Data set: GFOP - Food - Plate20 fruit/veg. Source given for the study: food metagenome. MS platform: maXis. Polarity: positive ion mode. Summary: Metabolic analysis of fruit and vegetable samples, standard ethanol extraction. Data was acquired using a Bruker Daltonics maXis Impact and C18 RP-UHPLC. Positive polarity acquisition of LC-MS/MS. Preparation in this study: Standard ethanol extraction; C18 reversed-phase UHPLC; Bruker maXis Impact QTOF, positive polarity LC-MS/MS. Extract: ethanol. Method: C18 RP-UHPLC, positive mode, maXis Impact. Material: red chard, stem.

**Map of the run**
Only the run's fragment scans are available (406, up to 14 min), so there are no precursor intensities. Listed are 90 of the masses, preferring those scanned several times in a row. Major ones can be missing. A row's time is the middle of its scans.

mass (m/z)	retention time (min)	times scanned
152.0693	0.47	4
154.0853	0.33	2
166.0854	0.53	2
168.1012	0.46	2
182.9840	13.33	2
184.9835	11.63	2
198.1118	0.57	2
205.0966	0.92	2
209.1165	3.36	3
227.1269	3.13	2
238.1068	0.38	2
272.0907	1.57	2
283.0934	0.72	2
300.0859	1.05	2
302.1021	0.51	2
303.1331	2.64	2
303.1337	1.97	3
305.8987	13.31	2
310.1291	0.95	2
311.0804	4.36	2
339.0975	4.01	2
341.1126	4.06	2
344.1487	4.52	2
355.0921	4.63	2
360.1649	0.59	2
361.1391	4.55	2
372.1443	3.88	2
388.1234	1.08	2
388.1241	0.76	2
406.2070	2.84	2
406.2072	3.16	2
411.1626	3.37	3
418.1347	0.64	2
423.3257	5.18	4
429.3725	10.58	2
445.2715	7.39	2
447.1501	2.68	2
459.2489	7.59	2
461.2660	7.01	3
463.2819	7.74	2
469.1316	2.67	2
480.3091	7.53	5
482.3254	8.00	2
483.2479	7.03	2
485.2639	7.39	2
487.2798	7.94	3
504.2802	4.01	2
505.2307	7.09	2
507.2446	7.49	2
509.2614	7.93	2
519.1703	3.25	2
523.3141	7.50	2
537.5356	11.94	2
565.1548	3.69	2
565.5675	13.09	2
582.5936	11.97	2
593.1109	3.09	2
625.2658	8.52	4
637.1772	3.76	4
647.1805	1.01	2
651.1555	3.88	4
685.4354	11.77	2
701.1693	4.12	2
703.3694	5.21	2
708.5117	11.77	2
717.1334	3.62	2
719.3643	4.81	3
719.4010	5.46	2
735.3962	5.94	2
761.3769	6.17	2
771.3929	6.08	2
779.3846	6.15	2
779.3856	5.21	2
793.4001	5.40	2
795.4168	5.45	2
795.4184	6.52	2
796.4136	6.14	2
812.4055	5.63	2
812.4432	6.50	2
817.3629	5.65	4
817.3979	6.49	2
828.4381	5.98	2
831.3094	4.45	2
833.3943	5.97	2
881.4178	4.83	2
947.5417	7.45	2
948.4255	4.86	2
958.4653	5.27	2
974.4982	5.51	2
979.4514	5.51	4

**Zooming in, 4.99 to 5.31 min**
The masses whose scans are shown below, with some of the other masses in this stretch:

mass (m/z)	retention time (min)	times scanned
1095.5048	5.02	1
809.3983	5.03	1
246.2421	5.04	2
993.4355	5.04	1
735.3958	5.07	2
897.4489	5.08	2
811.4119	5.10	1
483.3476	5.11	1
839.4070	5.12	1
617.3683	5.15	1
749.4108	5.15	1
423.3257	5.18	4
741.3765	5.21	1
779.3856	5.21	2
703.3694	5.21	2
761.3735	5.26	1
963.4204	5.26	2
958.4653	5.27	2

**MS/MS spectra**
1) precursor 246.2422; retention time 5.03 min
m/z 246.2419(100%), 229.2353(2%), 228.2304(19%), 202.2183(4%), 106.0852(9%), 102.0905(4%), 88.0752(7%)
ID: Ion formula C14H32NO2+; adduct and structure open. Class: Fatty Acyls.
Peak assignments: 228.2304 = C14H30NO+ (H2O lost); 246.2419 = C14H32NO2+ (precursor)

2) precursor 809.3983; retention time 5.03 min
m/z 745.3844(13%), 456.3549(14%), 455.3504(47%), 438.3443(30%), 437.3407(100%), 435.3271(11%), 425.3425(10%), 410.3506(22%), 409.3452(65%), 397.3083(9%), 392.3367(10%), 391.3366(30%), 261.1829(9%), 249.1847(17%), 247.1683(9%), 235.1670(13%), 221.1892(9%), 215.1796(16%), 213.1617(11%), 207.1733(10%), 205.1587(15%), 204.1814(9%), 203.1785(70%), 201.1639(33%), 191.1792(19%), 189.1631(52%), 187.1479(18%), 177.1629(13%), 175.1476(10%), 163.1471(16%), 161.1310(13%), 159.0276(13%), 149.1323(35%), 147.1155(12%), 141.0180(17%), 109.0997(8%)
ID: Best ion formula, uncertain: C41H61O16+.
Structure candidates for C41H60O16 [M+H]+, most likely first: CC1(C)CCC2(C(=O)O)CCC3(C)C(=CCC4C5(C)CCC(OC6OC(C(=O)O)C7OC(O)(C(=O)O)C(OCC(=O)O)OC7C6O)C(C)(CO)C5CCC43C)C2C1 (in silico) 0.13; something else 0.87
Peak assignments: 109.0997 = C8H13+; 141.0180 = C6H5O4+; 147.1155 = C11H15+; 149.1323 = C11H17+; 159.0276 = C6H7O5+; 161.1310 = C12H17+; 163.1471 = C12H19+; 175.1476 = C13H19+; 177.1629 = C13H21+; 187.1479 = C14H19+; 189.1631 = C14H21+; 191.1792 = C14H23+; 201.1639 = C15H21+; 203.1785 = C15H23+; 205.1587 = C14H21O+; 207.1733 = C14H23O+; 213.1617 = C16H21+; 215.1796 = C16H23+; 221.1892 = C15H25O+; 235.1670 = C15H23O2+; 247.1683 = C16H23O2+; 249.1847 = C16H25O2+; 261.1829 = C17H25O2+; 391.3366 = C22H47O5+; 397.3083 = C27H41O2+; 409.3452 = C29H45O+; 435.3271 = C23H47O7+; 455.3504 = C30H47O3+

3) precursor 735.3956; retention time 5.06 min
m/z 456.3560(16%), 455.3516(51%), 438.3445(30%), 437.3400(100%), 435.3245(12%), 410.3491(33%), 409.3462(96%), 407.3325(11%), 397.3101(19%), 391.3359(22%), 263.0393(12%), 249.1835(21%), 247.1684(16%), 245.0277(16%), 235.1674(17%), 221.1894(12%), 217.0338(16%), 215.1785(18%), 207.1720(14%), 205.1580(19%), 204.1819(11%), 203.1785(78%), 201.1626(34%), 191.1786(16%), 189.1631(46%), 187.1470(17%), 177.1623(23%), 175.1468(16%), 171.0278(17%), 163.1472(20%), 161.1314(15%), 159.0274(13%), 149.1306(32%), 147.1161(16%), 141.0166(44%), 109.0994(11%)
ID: C39H59O13+; most likely C39H58O13 as [M+H]+. No structure assigned. Class: Prenol lipids.
Peak assignments: 109.0994 = C8H13+; 141.0166 = C6H5O4+; 147.1161 = C11H15+; 149.1306 = C11H17+; 159.0274 = C6H7O5+; 161.1314 = C12H17+; 163.1472 = C12H19+; 171.0278 = C7H7O5+; 175.1468 = C13H19+; 177.1623 = C13H21+; 187.1470 = C14H19+; 189.1631 = C14H21+; 191.1786 = C14H23+; 201.1626 = C15H21+; 203.1785 = C15H23+; 205.1580 = C14H21O+; 207.1720 = C14H23O+; 215.1785 = C16H23+; 217.0338 = C8H9O7+; 221.1894 = C15H25O+; 235.1674 = C15H23O2+; 245.0277 = C9H9O8+; 247.1684 = C16H23O2+; 249.1835 = C16H25O2+; 263.0393 = C9H11O9+; 397.3101 = C27H41O2+; 407.3325 = C22H47O6+; 409.3462 = C29H45O+; 435.3245 = C30H43O2+; 437.3400 = C30H45O2+; 455.3516 = C30H47O3+

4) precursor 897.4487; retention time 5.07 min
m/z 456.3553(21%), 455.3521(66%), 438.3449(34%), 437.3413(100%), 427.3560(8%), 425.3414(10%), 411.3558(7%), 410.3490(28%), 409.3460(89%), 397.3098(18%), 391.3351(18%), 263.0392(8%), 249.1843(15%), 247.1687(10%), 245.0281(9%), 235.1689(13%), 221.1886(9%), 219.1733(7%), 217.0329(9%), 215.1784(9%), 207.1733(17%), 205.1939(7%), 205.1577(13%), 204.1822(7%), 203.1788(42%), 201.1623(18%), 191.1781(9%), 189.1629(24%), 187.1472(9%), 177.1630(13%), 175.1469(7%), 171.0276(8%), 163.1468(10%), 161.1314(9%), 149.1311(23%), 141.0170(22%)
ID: Best ion formula, uncertain: C45H69O18+. Class: Prenol lipids.
Peak assignments: 141.0170 = C6H5O4+; 149.1311 = C11H17+; 161.1314 = C12H17+; 163.1468 = C12H19+; 171.0276 = C7H7O5+; 175.1469 = C13H19+; 177.1630 = C13H21+; 187.1472 = C14H19+; 189.1629 = C14H21+; 191.1781 = C14H23+; 201.1623 = C15H21+; 203.1788 = C15H23+; 205.1577 = C14H21O+; 205.1939 = C15H25+; 207.1733 = C14H23O+; 215.1784 = C16H23+; 217.0329 = C8H9O7+; 219.1733 = C15H23O+; 221.1886 = C15H25O+; 235.1689 = C15H23O2+; 245.0281 = C9H9O8+; 247.1687 = C16H23O2+; 249.1843 = C16H25O2+; 263.0392 = C9H11O9+; 391.3351 = C29H43+; 397.3098 = C27H41O2+; 409.3460 = C29H45O+; 411.3558 = C29H47O+; 425.3414 = C29H45O2+; 427.3560 = C29H47O2+; 455.3521 = C30H47O3+

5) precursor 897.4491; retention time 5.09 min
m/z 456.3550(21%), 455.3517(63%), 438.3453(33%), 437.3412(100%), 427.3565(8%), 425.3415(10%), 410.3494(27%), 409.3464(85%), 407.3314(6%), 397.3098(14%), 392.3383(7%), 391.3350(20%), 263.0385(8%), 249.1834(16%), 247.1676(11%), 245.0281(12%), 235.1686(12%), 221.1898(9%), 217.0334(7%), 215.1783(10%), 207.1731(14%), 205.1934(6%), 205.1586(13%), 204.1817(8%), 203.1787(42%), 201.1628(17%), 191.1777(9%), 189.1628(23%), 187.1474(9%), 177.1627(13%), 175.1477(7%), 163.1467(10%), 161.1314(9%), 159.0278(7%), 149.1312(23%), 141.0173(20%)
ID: Best ion formula, uncertain: C45H69O18+.
Peak assignments: 141.0173 = C6H5O4+; 149.1312 = C11H17+; 159.0278 = C6H7O5+; 161.1314 = C12H17+; 163.1467 = C12H19+; 175.1477 = C13H19+; 177.1627 = C13H21+; 187.1474 = C14H19+; 189.1628 = C14H21+; 191.1777 = C14H23+; 201.1628 = C15H21+; 203.1787 = C15H23+; 205.1586 = C14H21O+; 205.1934 = C15H25+; 207.1731 = C14H23O+; 215.1783 = C16H23+; 217.0334 = C8H9O7+; 221.1898 = C15H25O+; 235.1686 = C15H23O2+; 245.0281 = C9H9O8+; 247.1676 = C16H23O2+; 249.1834 = C16H25O2+; 263.0385 = C9H11O9+; 391.3350 = C29H43+; 397.3098 = C27H41O2+; 409.3464 = C29H45O+; 425.3415 = C29H45O2+; 427.3565 = C29H47O2+; 455.3517 = C30H47O3+

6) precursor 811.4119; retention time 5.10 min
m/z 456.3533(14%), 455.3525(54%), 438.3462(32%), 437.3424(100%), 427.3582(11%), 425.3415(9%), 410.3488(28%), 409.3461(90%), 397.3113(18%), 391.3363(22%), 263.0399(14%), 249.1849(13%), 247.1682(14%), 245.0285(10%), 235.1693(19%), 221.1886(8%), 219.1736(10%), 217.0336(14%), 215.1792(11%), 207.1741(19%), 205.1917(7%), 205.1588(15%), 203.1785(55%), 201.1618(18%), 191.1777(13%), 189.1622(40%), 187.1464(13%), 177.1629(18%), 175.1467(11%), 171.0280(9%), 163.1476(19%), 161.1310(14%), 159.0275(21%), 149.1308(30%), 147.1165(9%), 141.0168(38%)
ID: Best ion formula, uncertain: C41H63O16+.
Peak assignments: 141.0168 = C6H5O4+; 147.1165 = C11H15+; 149.1308 = C11H17+; 159.0275 = C6H7O5+; 161.1310 = C12H17+; 163.1476 = C12H19+; 171.0280 = C7H7O5+; 175.1467 = C13H19+; 177.1629 = C13H21+; 187.1464 = C14H19+; 189.1622 = C14H21+; 191.1777 = C14H23+; 201.1618 = C15H21+; 203.1785 = C15H23+; 205.1588 = C14H21O+; 207.1741 = C14H23O+; 215.1792 = C16H23+; 217.0336 = C8H9O7+; 219.1736 = C15H23O+; 221.1886 = C15H25O+; 235.1693 = C15H23O2+; 245.0285 = C9H9O8+; 247.1682 = C16H23O2+; 249.1849 = C16H25O2+; 263.0399 = C9H11O9+; 409.3461 = C29H45O+; 425.3415 = C29H45O2+; 437.3424 = C23H49O7+; 455.3525 = C30H47O3+

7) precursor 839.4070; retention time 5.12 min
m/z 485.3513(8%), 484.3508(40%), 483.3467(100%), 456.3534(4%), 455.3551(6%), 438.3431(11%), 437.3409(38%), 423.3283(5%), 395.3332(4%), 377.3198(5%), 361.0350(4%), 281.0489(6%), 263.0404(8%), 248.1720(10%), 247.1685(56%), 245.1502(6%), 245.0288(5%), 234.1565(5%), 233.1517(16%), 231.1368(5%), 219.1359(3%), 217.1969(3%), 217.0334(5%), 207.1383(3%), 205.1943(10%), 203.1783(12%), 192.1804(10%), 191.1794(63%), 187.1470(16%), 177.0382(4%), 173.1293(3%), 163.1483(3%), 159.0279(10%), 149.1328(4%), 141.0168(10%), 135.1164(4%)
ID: Best ion formula, uncertain: C42H63O17+.
Peak assignments: 141.0168 = C6H5O4+; 149.1328 = C11H17+; 159.0279 = C6H7O5+; 187.1470 = C14H19+; 191.1794 = C14H23+; 203.1783 = C15H23+; 205.1943 = C15H25+; 217.0334 = C8H9O7+; 231.1368 = C15H19O2+; 233.1517 = C15H21O2+; 245.0288 = C9H9O8+; 245.1502 = C16H21O2+; 247.1685 = C16H23O2+; 281.0489 = C9H13O10+; 361.0350 = C13H13O12+; 377.3198 = C28H41+; 423.3283 = C22H47O7+

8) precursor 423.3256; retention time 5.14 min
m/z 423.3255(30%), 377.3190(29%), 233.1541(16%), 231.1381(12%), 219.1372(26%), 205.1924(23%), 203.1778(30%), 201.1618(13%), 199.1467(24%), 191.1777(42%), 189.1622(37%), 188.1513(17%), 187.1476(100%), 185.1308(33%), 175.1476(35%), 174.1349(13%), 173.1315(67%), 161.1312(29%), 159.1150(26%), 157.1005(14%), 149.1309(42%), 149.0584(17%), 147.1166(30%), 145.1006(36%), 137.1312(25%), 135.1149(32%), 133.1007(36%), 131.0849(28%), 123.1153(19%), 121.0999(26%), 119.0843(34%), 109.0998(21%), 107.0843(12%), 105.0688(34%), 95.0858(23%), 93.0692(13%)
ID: Ion formula C29H43O2+; adduct and structure open.
Peak assignments: 93.0692 = C7H9+; 95.0858 = C7H11+; 105.0688 = C8H9+; 107.0843 = C8H11+; 109.0998 = C8H13+; 119.0843 = C9H11+; 121.0999 = C9H13+; 123.1153 = C9H15+; 131.0849 = C10H11+; 133.1007 = C10H13+; 135.1149 = C10H15+; 137.1312 = C10H17+; 145.1006 = C11H13+; 147.1166 = C11H15+; 149.0584 = C9H9O2+; 149.1309 = C11H17+; 157.1005 = C12H13+; 159.1150 = C12H15+; 161.1312 = C12H17+; 173.1315 = C13H17+; 175.1476 = C13H19+; 185.1308 = C14H17+; 187.1476 = C14H19+; 189.1622 = C14H21+; 191.1777 = C14H23+; 199.1467 = C15H19+; 201.1618 = C15H21+; 203.1778 = C15H23+; 205.1924 = C15H25+; 219.1372 = C14H19O2+; 231.1381 = C15H19O2+ (C14H24 lost); 377.3190 = C28H41+ (CH2O2 lost); 423.3255 = C29H43O2+ (precursor)

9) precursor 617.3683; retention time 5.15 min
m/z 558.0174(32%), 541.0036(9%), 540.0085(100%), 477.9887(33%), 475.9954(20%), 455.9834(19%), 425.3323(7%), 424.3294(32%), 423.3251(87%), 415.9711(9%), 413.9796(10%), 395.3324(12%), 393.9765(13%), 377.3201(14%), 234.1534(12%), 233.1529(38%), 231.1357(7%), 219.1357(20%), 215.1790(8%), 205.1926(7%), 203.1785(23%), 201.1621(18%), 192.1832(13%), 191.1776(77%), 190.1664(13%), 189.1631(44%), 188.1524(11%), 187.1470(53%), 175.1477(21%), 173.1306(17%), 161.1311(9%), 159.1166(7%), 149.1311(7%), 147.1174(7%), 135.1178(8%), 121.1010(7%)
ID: Best ion formula, uncertain: C35H53O9+.
Peak assignments: 121.1010 = C9H13+; 149.1311 = C11H17+; 159.1166 = C12H15+; 161.1311 = C12H17+; 173.1306 = C13H17+; 175.1477 = C13H19+; 187.1470 = C14H19+; 189.1631 = C14H21+; 191.1776 = C14H23+; 201.1621 = C15H21+; 203.1785 = C15H23+; 205.1926 = C15H25+; 215.1790 = C16H23+; 219.1357 = C14H19O2+; 231.1357 = C15H19O2+; 233.1529 = C15H21O2+; 377.3201 = C28H41+

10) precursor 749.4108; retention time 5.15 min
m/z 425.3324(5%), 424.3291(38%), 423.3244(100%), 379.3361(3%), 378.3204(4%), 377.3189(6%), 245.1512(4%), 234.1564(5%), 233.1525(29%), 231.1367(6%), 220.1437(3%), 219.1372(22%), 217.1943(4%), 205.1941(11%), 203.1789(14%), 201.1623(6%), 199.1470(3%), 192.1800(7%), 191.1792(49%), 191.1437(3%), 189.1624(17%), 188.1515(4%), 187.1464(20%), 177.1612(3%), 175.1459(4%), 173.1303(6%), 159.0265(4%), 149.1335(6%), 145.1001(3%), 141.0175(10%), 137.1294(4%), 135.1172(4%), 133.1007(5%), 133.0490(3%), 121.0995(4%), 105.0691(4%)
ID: [M+H]+ of C40H60O13; a weak lead is Pfaffoside A, CC12CCC3(C(=O)O)C(C1)C1=CCC4C5(C)CCC(OC6OC(C(=O)O)C(O)C(O)C6OC6OCC(O)C(O)C6O)C(C)(C)C5CCC4(C)C1(C)CC23 or something close to it.
Structure candidates for C40H60O13 [M+H]+, most likely first: Pfaffoside A, CC12CCC3(C(=O)O)C(C1)C1=CCC4C5(C)CCC(OC6OC(C(=O)O)C(O)C(O)C6OC6OCC(O)C(O)C6O)C(C)(C)C5CCC4(C)C1(C)CC23 0.36; C=C1CCC2(C(=O)O)CCC3(C)C(=CCC4C5(C)CCC(OC6OC(C(=O)O)C(O)C(OC7OCC(O)C(O)C7O)C6O)C(C)(C)C5CCC43C)C2C1 0.03; something else 0.61
Peak assignments: 121.0995 = C9H13+; 133.1007 = C10H13+; 141.0175 = C6H5O4+; 173.1303 = C13H17+; 187.1464 = C14H19+; 189.1624 = C14H21+; 191.1792 = C14H23+; 201.1623 = C15H21+; 203.1789 = C15H23+; 205.1941 = C15H25+; 219.1372 = C14H19O2+; 231.1367 = C15H19O2+; 233.1525 = C15H21O2+; 245.1512 = C16H21O2+; 377.3189 = C28H41+; 423.3244 = C29H43O2+

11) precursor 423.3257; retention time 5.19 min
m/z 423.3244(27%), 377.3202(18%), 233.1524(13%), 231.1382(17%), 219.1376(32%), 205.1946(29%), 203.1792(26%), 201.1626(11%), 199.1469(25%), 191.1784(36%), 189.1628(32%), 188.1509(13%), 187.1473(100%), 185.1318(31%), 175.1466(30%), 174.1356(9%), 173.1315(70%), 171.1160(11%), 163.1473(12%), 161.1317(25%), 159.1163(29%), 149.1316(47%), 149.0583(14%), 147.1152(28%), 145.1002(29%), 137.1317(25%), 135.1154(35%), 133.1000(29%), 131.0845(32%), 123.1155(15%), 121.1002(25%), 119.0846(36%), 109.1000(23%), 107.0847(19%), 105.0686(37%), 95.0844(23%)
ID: Ion formula C29H43O2+; adduct and structure open. May be an in-source fragment.
Peak assignments: 95.0844 = C7H11+; 105.0686 = C8H9+; 107.0847 = C8H11+; 109.1000 = C8H13+; 119.0846 = C9H11+; 121.1002 = C9H13+; 123.1155 = C9H15+; 131.0845 = C10H11+; 133.1000 = C10H13+; 135.1154 = C10H15+; 137.1317 = C10H17+; 145.1002 = C11H13+; 147.1152 = C11H15+; 149.0583 = C9H9O2+; 149.1316 = C11H17+; 159.1163 = C12H15+; 161.1317 = C12H17+; 163.1473 = C12H19+; 171.1160 = C13H15+; 173.1315 = C13H17+; 175.1466 = C13H19+; 185.1318 = C14H17+; 187.1473 = C14H19+; 189.1628 = C14H21+; 191.1784 = C14H23+; 199.1469 = C15H19+; 201.1626 = C15H21+; 203.1792 = C15H23+; 205.1946 = C15H25+; 219.1376 = C14H19O2+; 231.1382 = C15H19O2+ (C14H24 lost); 233.1524 = C15H21O2+ (C14H22 lost); 377.3202 = C28H41+ (CH2O2 lost); 423.3244 = C29H43O2+ (precursor)

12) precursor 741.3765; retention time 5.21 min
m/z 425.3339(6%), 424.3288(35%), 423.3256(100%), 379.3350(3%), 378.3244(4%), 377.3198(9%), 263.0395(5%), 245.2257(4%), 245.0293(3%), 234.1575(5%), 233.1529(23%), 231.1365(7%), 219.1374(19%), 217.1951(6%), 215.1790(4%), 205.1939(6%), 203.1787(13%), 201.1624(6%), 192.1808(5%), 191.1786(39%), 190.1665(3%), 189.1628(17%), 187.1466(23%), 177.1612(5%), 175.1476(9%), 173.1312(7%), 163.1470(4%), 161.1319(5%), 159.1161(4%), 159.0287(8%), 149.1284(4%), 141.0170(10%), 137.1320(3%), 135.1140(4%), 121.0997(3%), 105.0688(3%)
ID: Tentative formulas, best first: C48H53O7+ 0.26. Small ions: 173.1312 C13H17+.

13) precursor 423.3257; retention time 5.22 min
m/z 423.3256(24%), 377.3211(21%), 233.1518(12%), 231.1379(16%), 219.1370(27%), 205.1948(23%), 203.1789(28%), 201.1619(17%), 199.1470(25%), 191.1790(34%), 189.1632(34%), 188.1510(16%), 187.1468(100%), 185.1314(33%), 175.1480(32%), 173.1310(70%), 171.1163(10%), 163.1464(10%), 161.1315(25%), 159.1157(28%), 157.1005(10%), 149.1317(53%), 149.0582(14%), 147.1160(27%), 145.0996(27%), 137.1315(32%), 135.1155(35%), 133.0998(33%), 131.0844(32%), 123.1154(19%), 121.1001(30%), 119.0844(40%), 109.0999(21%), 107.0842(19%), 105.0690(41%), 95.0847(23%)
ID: Ion formula C29H43O2+; adduct and structure open. May be an in-source fragment.
Peak assignments: 95.0847 = C7H11+; 105.0690 = C8H9+; 107.0842 = C8H11+; 109.0999 = C8H13+; 119.0844 = C9H11+; 121.1001 = C9H13+; 123.1154 = C9H15+; 131.0844 = C10H11+; 133.0998 = C10H13+; 135.1155 = C10H15+; 137.1315 = C10H17+; 145.0996 = C11H13+; 147.1160 = C11H15+; 149.0582 = C9H9O2+; 149.1317 = C11H17+; 157.1005 = C12H13+; 159.1157 = C12H15+; 161.1315 = C12H17+; 163.1464 = C12H19+; 171.1163 = C13H15+; 173.1310 = C13H17+; 175.1480 = C13H19+; 185.1314 = C14H17+; 187.1468 = C14H19+; 189.1632 = C14H21+; 191.1790 = C14H23+; 199.1470 = C15H19+; 201.1619 = C15H21+; 203.1789 = C15H23+; 205.1948 = C15H25+; 219.1370 = C14H19O2+; 231.1379 = C15H19O2+ (C14H24 lost); 233.1518 = C15H21O2+ (C14H22 lost); 423.3256 = C29H43O2+ (precursor)

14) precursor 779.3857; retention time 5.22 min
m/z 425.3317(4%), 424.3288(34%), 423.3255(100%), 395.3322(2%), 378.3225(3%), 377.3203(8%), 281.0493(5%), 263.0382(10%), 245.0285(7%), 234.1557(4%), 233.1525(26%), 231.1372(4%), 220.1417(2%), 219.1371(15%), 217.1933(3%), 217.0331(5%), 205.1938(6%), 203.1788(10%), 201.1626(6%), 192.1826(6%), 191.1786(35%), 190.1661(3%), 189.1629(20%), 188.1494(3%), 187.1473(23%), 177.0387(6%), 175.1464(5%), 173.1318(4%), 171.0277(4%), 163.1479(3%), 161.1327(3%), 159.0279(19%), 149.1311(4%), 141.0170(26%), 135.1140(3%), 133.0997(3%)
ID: Best ion formula, uncertain: C40H59O15+.
Peak assignments: 141.0170 = C6H5O4+; 159.0279 = C6H7O5+; 175.1464 = C13H19+; 177.0387 = C6H9O6+; 187.1473 = C14H19+; 189.1629 = C14H21+; 191.1786 = C14H23+; 201.1626 = C15H21+; 203.1788 = C15H23+; 205.1938 = C15H25+; 217.0331 = C8H9O7+; 219.1371 = C14H19O2+; 231.1372 = C15H19O2+; 233.1525 = C15H21O2+; 245.0285 = C9H9O8+; 263.0382 = C9H11O9+; 281.0493 = C9H13O10+

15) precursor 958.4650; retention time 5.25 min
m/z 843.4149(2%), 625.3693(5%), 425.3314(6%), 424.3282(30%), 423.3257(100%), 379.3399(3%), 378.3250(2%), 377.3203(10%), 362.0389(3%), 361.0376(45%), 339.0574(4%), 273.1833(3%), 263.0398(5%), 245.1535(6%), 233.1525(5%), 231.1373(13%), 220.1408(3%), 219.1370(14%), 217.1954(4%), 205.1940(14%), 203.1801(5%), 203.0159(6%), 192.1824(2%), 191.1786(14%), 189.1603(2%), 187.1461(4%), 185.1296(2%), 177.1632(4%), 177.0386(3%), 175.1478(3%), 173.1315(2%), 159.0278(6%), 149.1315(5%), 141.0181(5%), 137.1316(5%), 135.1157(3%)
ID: C46H72NO20+; most likely C46H68O20 as [M+NH4]+. No structure assigned.
Structure candidates for C46H68O20 [M+NH4]+, most likely first: Betavulgaroside VIII, C=C1CCC2(C(=O)OC3OC(CO)C(O)C(O)C3O)CCC3(C)C(=CCC4C5(C)CCC(OC6OC(C(=O)O)C(O)C(OC(OCC(=O)O)C(O)C(=O)O)C6O)C(C)(C)C5CCC43C)C2C1 0.28; something else 0.72
Peak assignments: 137.1316 = C10H17+; 141.0181 = C6H5O4+; 149.1315 = C11H17+; 159.0278 = C6H7O5+; 191.1786 = C14H23+; 203.0159 = C7H7O7+; 205.1940 = C15H25+; 219.1370 = C14H19O2+; 231.1373 = C15H19O2+; 233.1525 = C15H21O2+; 245.1535 = C16H21O2+; 263.0398 = C9H11O9+; 361.0376 = C13H13O12+; 625.3693 = C37H53O8+

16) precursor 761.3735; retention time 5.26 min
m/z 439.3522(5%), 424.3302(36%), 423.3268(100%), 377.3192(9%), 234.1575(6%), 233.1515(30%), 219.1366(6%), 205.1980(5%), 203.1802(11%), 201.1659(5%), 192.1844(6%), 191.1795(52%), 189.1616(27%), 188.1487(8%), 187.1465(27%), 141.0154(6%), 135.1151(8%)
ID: Best ion formula, uncertain: C40H57O14+. Another ion of the same compound would help confirm this.
Peak assignments: 135.1151 = C10H15+; 187.1465 = C14H19+; 189.1616 = C14H21+; 191.1795 = C14H23+; 219.1366 = C14H19O2+; 233.1515 = C15H21O2+; 377.3192 = C28H41+; 423.3268 = C22H47O7+; 439.3522 = C30H47O2+

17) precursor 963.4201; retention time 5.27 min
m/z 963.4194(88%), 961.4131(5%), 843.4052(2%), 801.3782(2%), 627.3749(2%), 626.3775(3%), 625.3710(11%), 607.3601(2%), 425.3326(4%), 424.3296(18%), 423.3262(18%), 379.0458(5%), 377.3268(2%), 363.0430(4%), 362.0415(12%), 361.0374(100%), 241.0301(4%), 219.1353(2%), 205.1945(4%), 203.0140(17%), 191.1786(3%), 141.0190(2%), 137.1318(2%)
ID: Comes out with scan 15, and together they fit one molecule, C46H68O20, as [M+NH4]+ there and [M+Na]+ here. That would make the ion C46H68NaO20+.
Structure candidates for C46H68O20 [M+Na]+, most likely first: Betavulgaroside VIII, C=C1CCC2(C(=O)OC3OC(CO)C(O)C(O)C3O)CCC3(C)C(=CCC4C5(C)CCC(OC6OC(C(=O)O)C(O)C(OC(OCC(=O)O)C(O)C(=O)O)C6O)C(C)(C)C5CCC43C)C2C1 0.50; something else 0.50
Peak assignments: 203.0140 = C5H8NaO7+; 205.1945 = C15H25+

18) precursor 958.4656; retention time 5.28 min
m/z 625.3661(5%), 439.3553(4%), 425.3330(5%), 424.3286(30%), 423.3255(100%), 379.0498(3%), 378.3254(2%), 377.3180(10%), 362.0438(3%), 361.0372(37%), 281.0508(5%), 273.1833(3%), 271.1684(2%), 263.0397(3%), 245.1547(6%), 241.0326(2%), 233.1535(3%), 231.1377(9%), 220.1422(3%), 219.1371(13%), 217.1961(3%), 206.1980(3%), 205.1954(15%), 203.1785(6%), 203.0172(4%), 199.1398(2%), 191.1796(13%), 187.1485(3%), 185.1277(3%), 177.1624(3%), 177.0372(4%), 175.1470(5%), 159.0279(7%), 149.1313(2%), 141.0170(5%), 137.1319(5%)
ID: C46H72NO20+; most likely C46H68O20 as [M+NH4]+. No structure assigned.
Structure candidates for C46H68O20 [M+NH4]+, most likely first: Betavulgaroside VIII, C=C1CCC2(C(=O)OC3OC(CO)C(O)C(O)C3O)CCC3(C)C(=CCC4C5(C)CCC(OC6OC(C(=O)O)C(O)C(OC(OCC(=O)O)C(O)C(=O)O)C6O)C(C)(C)C5CCC43C)C2C1 0.28; something else 0.72
Peak assignments: 137.1319 = C10H17+; 141.0170 = C6H5O4+; 159.0279 = C6H7O5+; 175.1470 = C13H19+; 191.1796 = C14H23+; 203.1785 = C15H23+; 219.1371 = C14H19O2+; 231.1377 = C15H19O2+; 361.0372 = C13H13O12+; 377.3180 = C28H41+; 625.3661 = C37H53O8+

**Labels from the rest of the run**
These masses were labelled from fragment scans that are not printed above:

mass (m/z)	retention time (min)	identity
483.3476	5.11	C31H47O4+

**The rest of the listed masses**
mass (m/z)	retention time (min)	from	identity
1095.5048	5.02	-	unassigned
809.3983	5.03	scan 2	tentatively C41H61O16+
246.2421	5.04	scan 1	C14H32NO2+
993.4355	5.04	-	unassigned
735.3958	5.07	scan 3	probably C39H58O13 [M+H]+
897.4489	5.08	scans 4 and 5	tentatively C45H69O18+
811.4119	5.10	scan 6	tentatively C41H63O16+
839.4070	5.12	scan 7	tentatively C42H63O17+
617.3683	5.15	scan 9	tentatively C35H53O9+
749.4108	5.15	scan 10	tentatively Pfaffoside A or an isomer, C40H60O13 [M+H]+
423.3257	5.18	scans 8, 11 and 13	C29H43O2+
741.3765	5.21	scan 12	unassigned
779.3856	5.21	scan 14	tentatively C40H59O15+
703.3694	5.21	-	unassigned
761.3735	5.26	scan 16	tentatively C40H57O14+
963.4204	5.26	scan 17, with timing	probably [M+Na]+ of the molecule that gives 958.4653 (C46H68O20)
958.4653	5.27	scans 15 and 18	probably C46H68O20 [M+NH4]+

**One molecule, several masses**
- At 5.27 min, 2 masses probably come from one molecule, C46H68O20: 958.4653 [M+NH4]+ and 963.4204 [M+Na]+.